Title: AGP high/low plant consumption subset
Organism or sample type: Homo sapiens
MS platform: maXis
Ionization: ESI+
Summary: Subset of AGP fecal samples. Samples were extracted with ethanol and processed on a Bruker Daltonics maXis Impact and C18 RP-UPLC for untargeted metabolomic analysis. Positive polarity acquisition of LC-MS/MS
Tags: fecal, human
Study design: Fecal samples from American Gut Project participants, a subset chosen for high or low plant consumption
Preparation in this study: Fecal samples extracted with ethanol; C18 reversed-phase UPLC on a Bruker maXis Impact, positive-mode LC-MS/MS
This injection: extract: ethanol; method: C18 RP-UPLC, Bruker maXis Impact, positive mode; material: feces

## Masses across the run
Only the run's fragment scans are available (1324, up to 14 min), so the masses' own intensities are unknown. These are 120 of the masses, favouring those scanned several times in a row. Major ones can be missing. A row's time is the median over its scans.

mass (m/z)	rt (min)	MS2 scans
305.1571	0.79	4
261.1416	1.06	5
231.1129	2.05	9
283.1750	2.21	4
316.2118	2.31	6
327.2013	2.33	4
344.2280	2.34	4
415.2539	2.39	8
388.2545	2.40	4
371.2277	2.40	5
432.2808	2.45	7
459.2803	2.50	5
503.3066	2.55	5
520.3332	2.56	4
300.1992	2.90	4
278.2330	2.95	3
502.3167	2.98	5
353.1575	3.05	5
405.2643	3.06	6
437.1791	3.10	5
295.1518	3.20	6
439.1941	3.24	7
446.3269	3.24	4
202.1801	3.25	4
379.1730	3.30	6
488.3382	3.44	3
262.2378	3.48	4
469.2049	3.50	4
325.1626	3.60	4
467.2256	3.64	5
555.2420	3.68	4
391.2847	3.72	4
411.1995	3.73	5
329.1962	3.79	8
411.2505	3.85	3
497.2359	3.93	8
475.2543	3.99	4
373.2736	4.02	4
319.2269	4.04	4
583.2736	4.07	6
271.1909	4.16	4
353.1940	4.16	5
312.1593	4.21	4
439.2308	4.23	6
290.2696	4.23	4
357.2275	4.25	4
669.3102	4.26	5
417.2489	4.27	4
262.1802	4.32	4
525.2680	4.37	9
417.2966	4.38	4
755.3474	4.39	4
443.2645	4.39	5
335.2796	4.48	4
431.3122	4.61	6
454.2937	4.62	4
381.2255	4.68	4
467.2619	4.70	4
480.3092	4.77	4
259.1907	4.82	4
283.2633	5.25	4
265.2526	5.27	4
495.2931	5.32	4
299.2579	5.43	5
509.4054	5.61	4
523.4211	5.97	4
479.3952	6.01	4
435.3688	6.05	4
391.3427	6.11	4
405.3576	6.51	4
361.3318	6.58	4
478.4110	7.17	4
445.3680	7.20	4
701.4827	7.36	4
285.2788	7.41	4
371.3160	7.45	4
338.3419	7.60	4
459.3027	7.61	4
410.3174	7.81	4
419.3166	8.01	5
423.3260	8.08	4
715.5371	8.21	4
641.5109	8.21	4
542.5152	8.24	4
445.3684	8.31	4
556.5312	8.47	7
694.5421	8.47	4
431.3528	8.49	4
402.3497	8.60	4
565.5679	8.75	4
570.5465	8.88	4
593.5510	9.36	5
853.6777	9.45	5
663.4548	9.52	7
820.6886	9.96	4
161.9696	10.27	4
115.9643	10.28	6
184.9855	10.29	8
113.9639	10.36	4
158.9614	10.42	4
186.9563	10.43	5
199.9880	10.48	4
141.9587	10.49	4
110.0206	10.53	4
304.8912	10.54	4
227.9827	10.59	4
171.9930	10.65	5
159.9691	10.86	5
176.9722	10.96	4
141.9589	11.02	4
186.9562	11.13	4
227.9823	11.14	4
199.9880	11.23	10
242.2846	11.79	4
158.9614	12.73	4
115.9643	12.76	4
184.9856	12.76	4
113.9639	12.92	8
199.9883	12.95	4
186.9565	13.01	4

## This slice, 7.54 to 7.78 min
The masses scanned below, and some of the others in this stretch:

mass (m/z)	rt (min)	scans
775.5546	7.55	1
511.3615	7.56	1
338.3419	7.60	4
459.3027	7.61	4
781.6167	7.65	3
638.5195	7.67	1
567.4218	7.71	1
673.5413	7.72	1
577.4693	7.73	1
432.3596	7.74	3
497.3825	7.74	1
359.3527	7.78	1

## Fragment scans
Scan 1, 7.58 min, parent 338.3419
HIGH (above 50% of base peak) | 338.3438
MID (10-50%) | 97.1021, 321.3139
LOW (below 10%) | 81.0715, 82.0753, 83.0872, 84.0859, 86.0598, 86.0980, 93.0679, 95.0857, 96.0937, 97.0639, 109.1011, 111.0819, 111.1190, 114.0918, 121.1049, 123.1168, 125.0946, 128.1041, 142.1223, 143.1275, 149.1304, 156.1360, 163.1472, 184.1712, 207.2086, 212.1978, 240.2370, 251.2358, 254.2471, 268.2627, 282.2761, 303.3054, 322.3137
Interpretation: Composition C22H44NO+; not identified further. A better scan would help confirm this.

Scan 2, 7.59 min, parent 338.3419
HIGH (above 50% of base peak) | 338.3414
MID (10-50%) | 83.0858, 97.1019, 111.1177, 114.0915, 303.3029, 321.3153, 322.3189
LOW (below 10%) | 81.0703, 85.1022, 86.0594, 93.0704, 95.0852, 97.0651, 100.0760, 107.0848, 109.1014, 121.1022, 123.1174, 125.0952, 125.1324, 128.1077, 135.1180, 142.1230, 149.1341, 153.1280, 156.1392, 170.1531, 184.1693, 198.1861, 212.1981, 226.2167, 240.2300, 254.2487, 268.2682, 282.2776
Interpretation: Ion C22H44NO+, likely [M+H]+ of C22H43NO; structure open. Estimated probability 0.97. Likely class: Fatty Acyls.
Annotated peaks:
  81.0703 C6H9+
  83.0858 C6H11+
  85.1022 C6H13+
  86.0594 C4H8NO+
  93.0704 C7H9+
  95.0852 C7H11+
  97.0651 C6H9O+
  97.1019 C7H13+
  100.0760 C5H10NO+
  107.0848 C8H11+
  109.1014 C8H13+
  111.1177 C8H15+
  114.0915 C6H12NO+
  121.1022 C9H13+
  123.1174 C9H15+
  125.1324 C9H17+
  128.1077 C7H14NO+
  135.1180 C10H15+
  142.1230 C8H16NO+ (C14H28 lost)
  153.1280 C10H17O+ (C12H27N lost)
  156.1392 C9H18NO+ (C13H26 lost)
  184.1693 C11H22NO+ (C11H22 lost)
  198.1861 C12H24NO+ (C10H20 lost)
  226.2167 C14H28NO+ (C8H16 lost)
  254.2487 C16H32NO+ (C6H12 lost)
  321.3153 C22H41O+ (NH3 lost)
  338.3414 C22H44NO+ precursor

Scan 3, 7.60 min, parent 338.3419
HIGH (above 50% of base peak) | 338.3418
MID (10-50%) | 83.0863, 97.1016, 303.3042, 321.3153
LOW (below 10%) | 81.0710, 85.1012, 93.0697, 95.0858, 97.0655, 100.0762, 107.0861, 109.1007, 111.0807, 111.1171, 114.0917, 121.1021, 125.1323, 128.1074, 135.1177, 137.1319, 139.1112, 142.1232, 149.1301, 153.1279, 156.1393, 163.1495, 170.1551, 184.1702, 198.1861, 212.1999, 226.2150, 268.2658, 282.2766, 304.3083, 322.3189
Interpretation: Tentatively the lipid FA 22:1 amide (C22H43NO, [M+H]+). Estimated probability 0.50.
Annotated peaks:
  81.0710 C6H9+
  83.0863 C6H11+
  85.1012 C6H13+
  93.0697 C7H9+
  95.0858 C7H11+
  97.0655 C6H9O+
  97.1016 C7H13+
  100.0762 C5H10NO+
  107.0861 C8H11+
  109.1007 C8H13+
  111.0807 C7H11O+
  111.1171 C8H15+
  114.0917 C6H12NO+
  121.1021 C9H13+
  125.1323 C9H17+
  128.1074 C7H14NO+
  135.1177 C10H15+
  137.1319 C10H17+
  139.1112 C9H15O+ (C13H29N lost)
  142.1232 C8H16NO+ (C14H28 lost)
  153.1279 C10H17O+ (C12H27N lost)
  156.1393 C9H18NO+ (C13H26 lost)
  170.1551 C10H20NO+ (C12H24 lost)
  184.1702 C11H22NO+ (C11H22 lost)
  198.1861 C12H24NO+ (C10H20 lost)
  303.3042 C22H39+ (H2O + NH3 lost)
  321.3153 C22H41O+ (NH3 lost)
  338.3418 C22H44NO+ precursor

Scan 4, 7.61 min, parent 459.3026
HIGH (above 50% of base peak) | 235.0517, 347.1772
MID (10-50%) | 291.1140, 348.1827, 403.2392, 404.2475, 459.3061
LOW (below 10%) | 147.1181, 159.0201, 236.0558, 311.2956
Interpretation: Ion C28H44O3P+, likely [M+H]+ of C28H43O3P; structure open. Estimated probability 0.89. Likely class: Benzene and substituted derivatives.
Annotated peaks:
  159.0201 C6H8O3P+
  235.0517 C12H12O3P+
  347.1772 C20H28O3P+ (C8H16 lost)
  403.2392 C24H36O3P+ (C4H8 lost)
  404.2475 C24H37O3P+•
Chance of each structure for C28H43O3P [M+H]+:
  bis(2,4-ditert-butylphenyl) hydrogen phosphite, CC(C)(C)c1ccc(OP(O)Oc2ccc(C(C)(C)C)cc2C(C)(C)C)c(C(C)(C)C)c1 49%
  bis(3,5-ditert-butylphenyl) hydrogen phosphite, CC(C)(C)c1cc(OP(O)Oc2cc(C(C)(C)C)cc(C(C)(C)C)c2)cc(C(C)(C)C)c1 3%
  bis(3,4-ditert-butylphenyl) hydrogen phosphite, CC(C)(C)c1ccc(OP(O)Oc2ccc(C(C)(C)C)c(C(C)(C)C)c2)cc1C(C)(C)C 3%
  none of these 45%

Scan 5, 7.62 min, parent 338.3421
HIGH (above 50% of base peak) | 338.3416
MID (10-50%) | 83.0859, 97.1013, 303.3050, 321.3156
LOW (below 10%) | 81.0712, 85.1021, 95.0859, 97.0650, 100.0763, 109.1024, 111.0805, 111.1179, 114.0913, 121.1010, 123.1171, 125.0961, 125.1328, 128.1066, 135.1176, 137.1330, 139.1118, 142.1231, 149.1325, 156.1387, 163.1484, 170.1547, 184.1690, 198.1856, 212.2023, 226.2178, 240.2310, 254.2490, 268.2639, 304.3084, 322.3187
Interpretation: Tentatively the lipid FA 22:1 amide (C22H43NO, [M+H]+). Estimated probability 0.51.
Annotated peaks:
  83.0859 C6H11+
  85.1021 C6H13+
  95.0859 C7H11+
  97.0650 C6H9O+
  97.1013 C7H13+
  100.0763 C5H10NO+
  111.0805 C7H11O+
  111.1179 C8H15+
  114.0913 C6H12NO+
  121.1010 C9H13+
  123.1171 C9H15+
  125.0961 C8H13O+
  125.1328 C9H17+
  128.1066 C7H14NO+
  135.1176 C10H15+
  137.1330 C10H17+
  139.1118 C9H15O+ (C13H29N lost)
  142.1231 C8H16NO+ (C14H28 lost)
  149.1325 C11H17+
  156.1387 C9H18NO+ (C13H26 lost)
  163.1484 C12H19+
  170.1547 C10H20NO+ (C12H24 lost)
  184.1690 C11H22NO+ (C11H22 lost)
  198.1856 C12H24NO+ (C10H20 lost)
  226.2178 C14H28NO+ (C8H16 lost)
  254.2490 C16H32NO+ (C6H12 lost)
  268.2639 C17H34NO+ (C5H10 lost)
  303.3050 C22H39+ (H2O + NH3 lost)
  321.3156 C22H41O+ (NH3 lost)
  338.3416 C22H44NO+ precursor

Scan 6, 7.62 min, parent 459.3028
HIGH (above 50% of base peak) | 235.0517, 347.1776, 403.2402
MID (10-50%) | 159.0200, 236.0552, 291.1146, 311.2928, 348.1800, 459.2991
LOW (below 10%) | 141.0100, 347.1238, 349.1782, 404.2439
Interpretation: Ion C28H44O3P+, likely [M+H]+ of C28H43O3P; structure open. Estimated probability 0.87. Likely class: Benzene and substituted derivatives.
Annotated peaks:
  159.0200 C6H8O3P+
  235.0517 C12H12O3P+
  291.1146 C16H20O3P+ (C12H24 lost)
  347.1776 C20H28O3P+ (C8H16 lost)
  403.2402 C24H36O3P+ (C4H8 lost)
  459.2991 C28H44O3P+ precursor
Chance of each structure for C28H43O3P [M+H]+:
  bis(2,4-ditert-butylphenyl) hydrogen phosphite, CC(C)(C)c1ccc(OP(O)Oc2ccc(C(C)(C)C)cc2C(C)(C)C)c(C(C)(C)C)c1 49%
  bis(3,5-ditert-butylphenyl) hydrogen phosphite, CC(C)(C)c1cc(OP(O)Oc2cc(C(C)(C)C)cc(C(C)(C)C)c2)cc(C(C)(C)C)c1 3%
  bis(3,4-ditert-butylphenyl) hydrogen phosphite, CC(C)(C)c1ccc(OP(O)Oc2ccc(C(C)(C)C)c(C(C)(C)C)c2)cc1C(C)(C)C 3%
  none of these 45%

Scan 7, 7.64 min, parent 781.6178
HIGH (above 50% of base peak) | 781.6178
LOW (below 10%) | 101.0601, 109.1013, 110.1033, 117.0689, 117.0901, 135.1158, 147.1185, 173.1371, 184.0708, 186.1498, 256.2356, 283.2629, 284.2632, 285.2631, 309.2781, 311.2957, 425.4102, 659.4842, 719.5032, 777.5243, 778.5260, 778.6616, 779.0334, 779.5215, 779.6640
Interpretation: Small ions: 109.1013 C8H13+, 101.0601 C5H9O2+. Formula: undetermined. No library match.

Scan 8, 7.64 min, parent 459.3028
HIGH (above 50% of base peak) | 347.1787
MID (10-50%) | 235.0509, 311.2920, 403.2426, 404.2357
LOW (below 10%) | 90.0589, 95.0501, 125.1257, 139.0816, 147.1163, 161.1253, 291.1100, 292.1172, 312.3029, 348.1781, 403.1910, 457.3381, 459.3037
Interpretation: Composition C28H44O3P+; not identified further. A better scan would help confirm this.

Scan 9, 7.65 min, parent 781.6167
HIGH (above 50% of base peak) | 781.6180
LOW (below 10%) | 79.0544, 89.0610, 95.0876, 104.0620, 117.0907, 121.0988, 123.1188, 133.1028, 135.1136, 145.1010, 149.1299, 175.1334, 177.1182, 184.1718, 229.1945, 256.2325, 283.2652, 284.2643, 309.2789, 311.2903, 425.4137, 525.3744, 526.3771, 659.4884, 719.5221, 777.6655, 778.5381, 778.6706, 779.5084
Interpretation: Small ions: 145.1010 C11H13+, 135.1136 C5H15N2O2+, 79.0544 C6H7+. Formula: undetermined. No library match.

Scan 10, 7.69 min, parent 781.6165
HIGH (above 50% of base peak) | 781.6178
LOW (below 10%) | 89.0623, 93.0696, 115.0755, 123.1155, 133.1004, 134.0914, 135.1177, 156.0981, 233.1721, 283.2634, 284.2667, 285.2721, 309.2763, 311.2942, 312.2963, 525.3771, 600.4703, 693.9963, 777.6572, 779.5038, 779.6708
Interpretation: Small ions: 115.0755 C6H11O2+, 93.0696 C7H9+. Formula: undetermined. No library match.

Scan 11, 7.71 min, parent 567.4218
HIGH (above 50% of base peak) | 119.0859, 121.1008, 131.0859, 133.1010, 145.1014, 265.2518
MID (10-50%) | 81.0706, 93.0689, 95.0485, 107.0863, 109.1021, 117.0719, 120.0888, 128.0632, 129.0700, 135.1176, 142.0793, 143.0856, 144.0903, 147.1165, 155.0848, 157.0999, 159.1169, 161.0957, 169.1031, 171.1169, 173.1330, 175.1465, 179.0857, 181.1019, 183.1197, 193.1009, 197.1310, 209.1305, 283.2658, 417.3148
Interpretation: Ion C40H55O2+, likely [M+H]+ of C40H54O2; structure open. Estimated probability 0.80. Likely class: Prenol lipids.
Annotated peaks:
  81.0706 C6H9+
  95.0485 C6H7O+
  107.0863 C8H11+
  109.1021 C8H13+
  119.0859 C9H11+
  121.1008 C9H13+
  128.0632 C10H8+•
  129.0700 C10H9+
  131.0859 C10H11+
  133.1010 C10H13+
  135.1176 C10H15+
  143.0856 C11H11+
  145.1014 C11H13+
  147.1165 C11H15+
  155.0848 C12H11+
  159.1169 C12H15+
  161.0957 C11H13O+
  171.1169 C13H15+
  173.1330 C13H17+
  179.0857 C14H11+
  181.1019 C14H13+
  193.1009 C15H13+
  417.3148 C30H41O+ (C10H14O lost)
Chance of each structure for C40H54O2 [M+H]+:
  Diatoxanthin, CC(C#CC1=C(C)CC(O)CC1(C)C)=CC=CC(C)=CC=CC=C(C)C=CC=C(C)C=CC1=C(C)CC(O)CC1(C)C 10%
  none of these 90%

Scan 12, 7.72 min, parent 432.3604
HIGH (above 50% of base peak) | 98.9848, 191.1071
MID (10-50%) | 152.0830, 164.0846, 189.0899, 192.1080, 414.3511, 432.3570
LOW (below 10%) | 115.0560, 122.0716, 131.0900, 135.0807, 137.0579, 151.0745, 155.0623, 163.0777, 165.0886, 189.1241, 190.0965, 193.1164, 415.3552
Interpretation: Mass differences fit H2O to 414.3511. Small ions: 135.0807 C9H11O+. Formula: undetermined. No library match.

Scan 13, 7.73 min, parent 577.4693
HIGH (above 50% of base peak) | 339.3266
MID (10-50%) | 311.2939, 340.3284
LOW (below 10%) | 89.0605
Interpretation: Ion C32H65O8+, likely [M+H]+ of C32H64O8; structure open. Estimated probability 0.76.
Annotated peaks:
  311.2939 C20H39O2+
  339.3266 C22H43O2+
Chance of each structure for C32H64O8 [M+H]+:
  CCCCCCCCCCCCCCCCCCCC(=O)OCCOCCOCCOCCOCCOCCO (in silico) 21%
  none of these 79%

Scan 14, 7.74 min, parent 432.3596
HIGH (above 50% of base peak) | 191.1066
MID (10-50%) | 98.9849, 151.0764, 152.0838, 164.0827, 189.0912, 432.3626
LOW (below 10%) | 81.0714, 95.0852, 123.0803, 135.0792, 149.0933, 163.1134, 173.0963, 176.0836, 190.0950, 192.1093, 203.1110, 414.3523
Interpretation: Small ions: 123.0803 C8H11O+, 95.0852 C7H11+. Formula: undetermined. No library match.

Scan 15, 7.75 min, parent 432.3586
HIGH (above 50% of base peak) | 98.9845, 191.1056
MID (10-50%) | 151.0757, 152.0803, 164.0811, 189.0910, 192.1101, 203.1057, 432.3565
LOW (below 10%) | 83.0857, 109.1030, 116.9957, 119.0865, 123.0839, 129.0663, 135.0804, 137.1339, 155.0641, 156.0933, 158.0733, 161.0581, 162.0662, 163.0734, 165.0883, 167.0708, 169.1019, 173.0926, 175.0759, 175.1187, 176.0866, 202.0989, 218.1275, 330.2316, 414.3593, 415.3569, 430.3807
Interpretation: Small ions: 173.0926 C7H13N2O3+, 167.0708 C9H11O3+, 151.0757 C9H11O2+, 135.0804 C9H11O+, 83.0857 C6H11+. Formula: undetermined. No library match.

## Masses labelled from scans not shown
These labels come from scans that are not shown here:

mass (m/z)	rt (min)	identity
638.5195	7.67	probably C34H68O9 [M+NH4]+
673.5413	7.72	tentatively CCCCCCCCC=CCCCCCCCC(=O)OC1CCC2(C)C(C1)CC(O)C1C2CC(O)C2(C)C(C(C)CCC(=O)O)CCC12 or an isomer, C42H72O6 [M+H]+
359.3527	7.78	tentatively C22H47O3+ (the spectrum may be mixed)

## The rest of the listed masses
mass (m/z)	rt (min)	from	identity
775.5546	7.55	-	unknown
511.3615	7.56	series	likely a PEG-type polymer or detergent, one of a series with steps of C2H4O
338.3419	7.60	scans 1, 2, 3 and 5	tentatively FA 22:1 amide, C22H43NO [M+H]+, usually a lab contaminant
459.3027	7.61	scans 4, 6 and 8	probably C28H43O3P [M+H]+
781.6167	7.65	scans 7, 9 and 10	unknown
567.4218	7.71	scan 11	probably C40H54O2 [M+H]+
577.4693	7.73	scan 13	probably C32H64O8 [M+H]+
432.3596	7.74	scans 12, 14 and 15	unknown
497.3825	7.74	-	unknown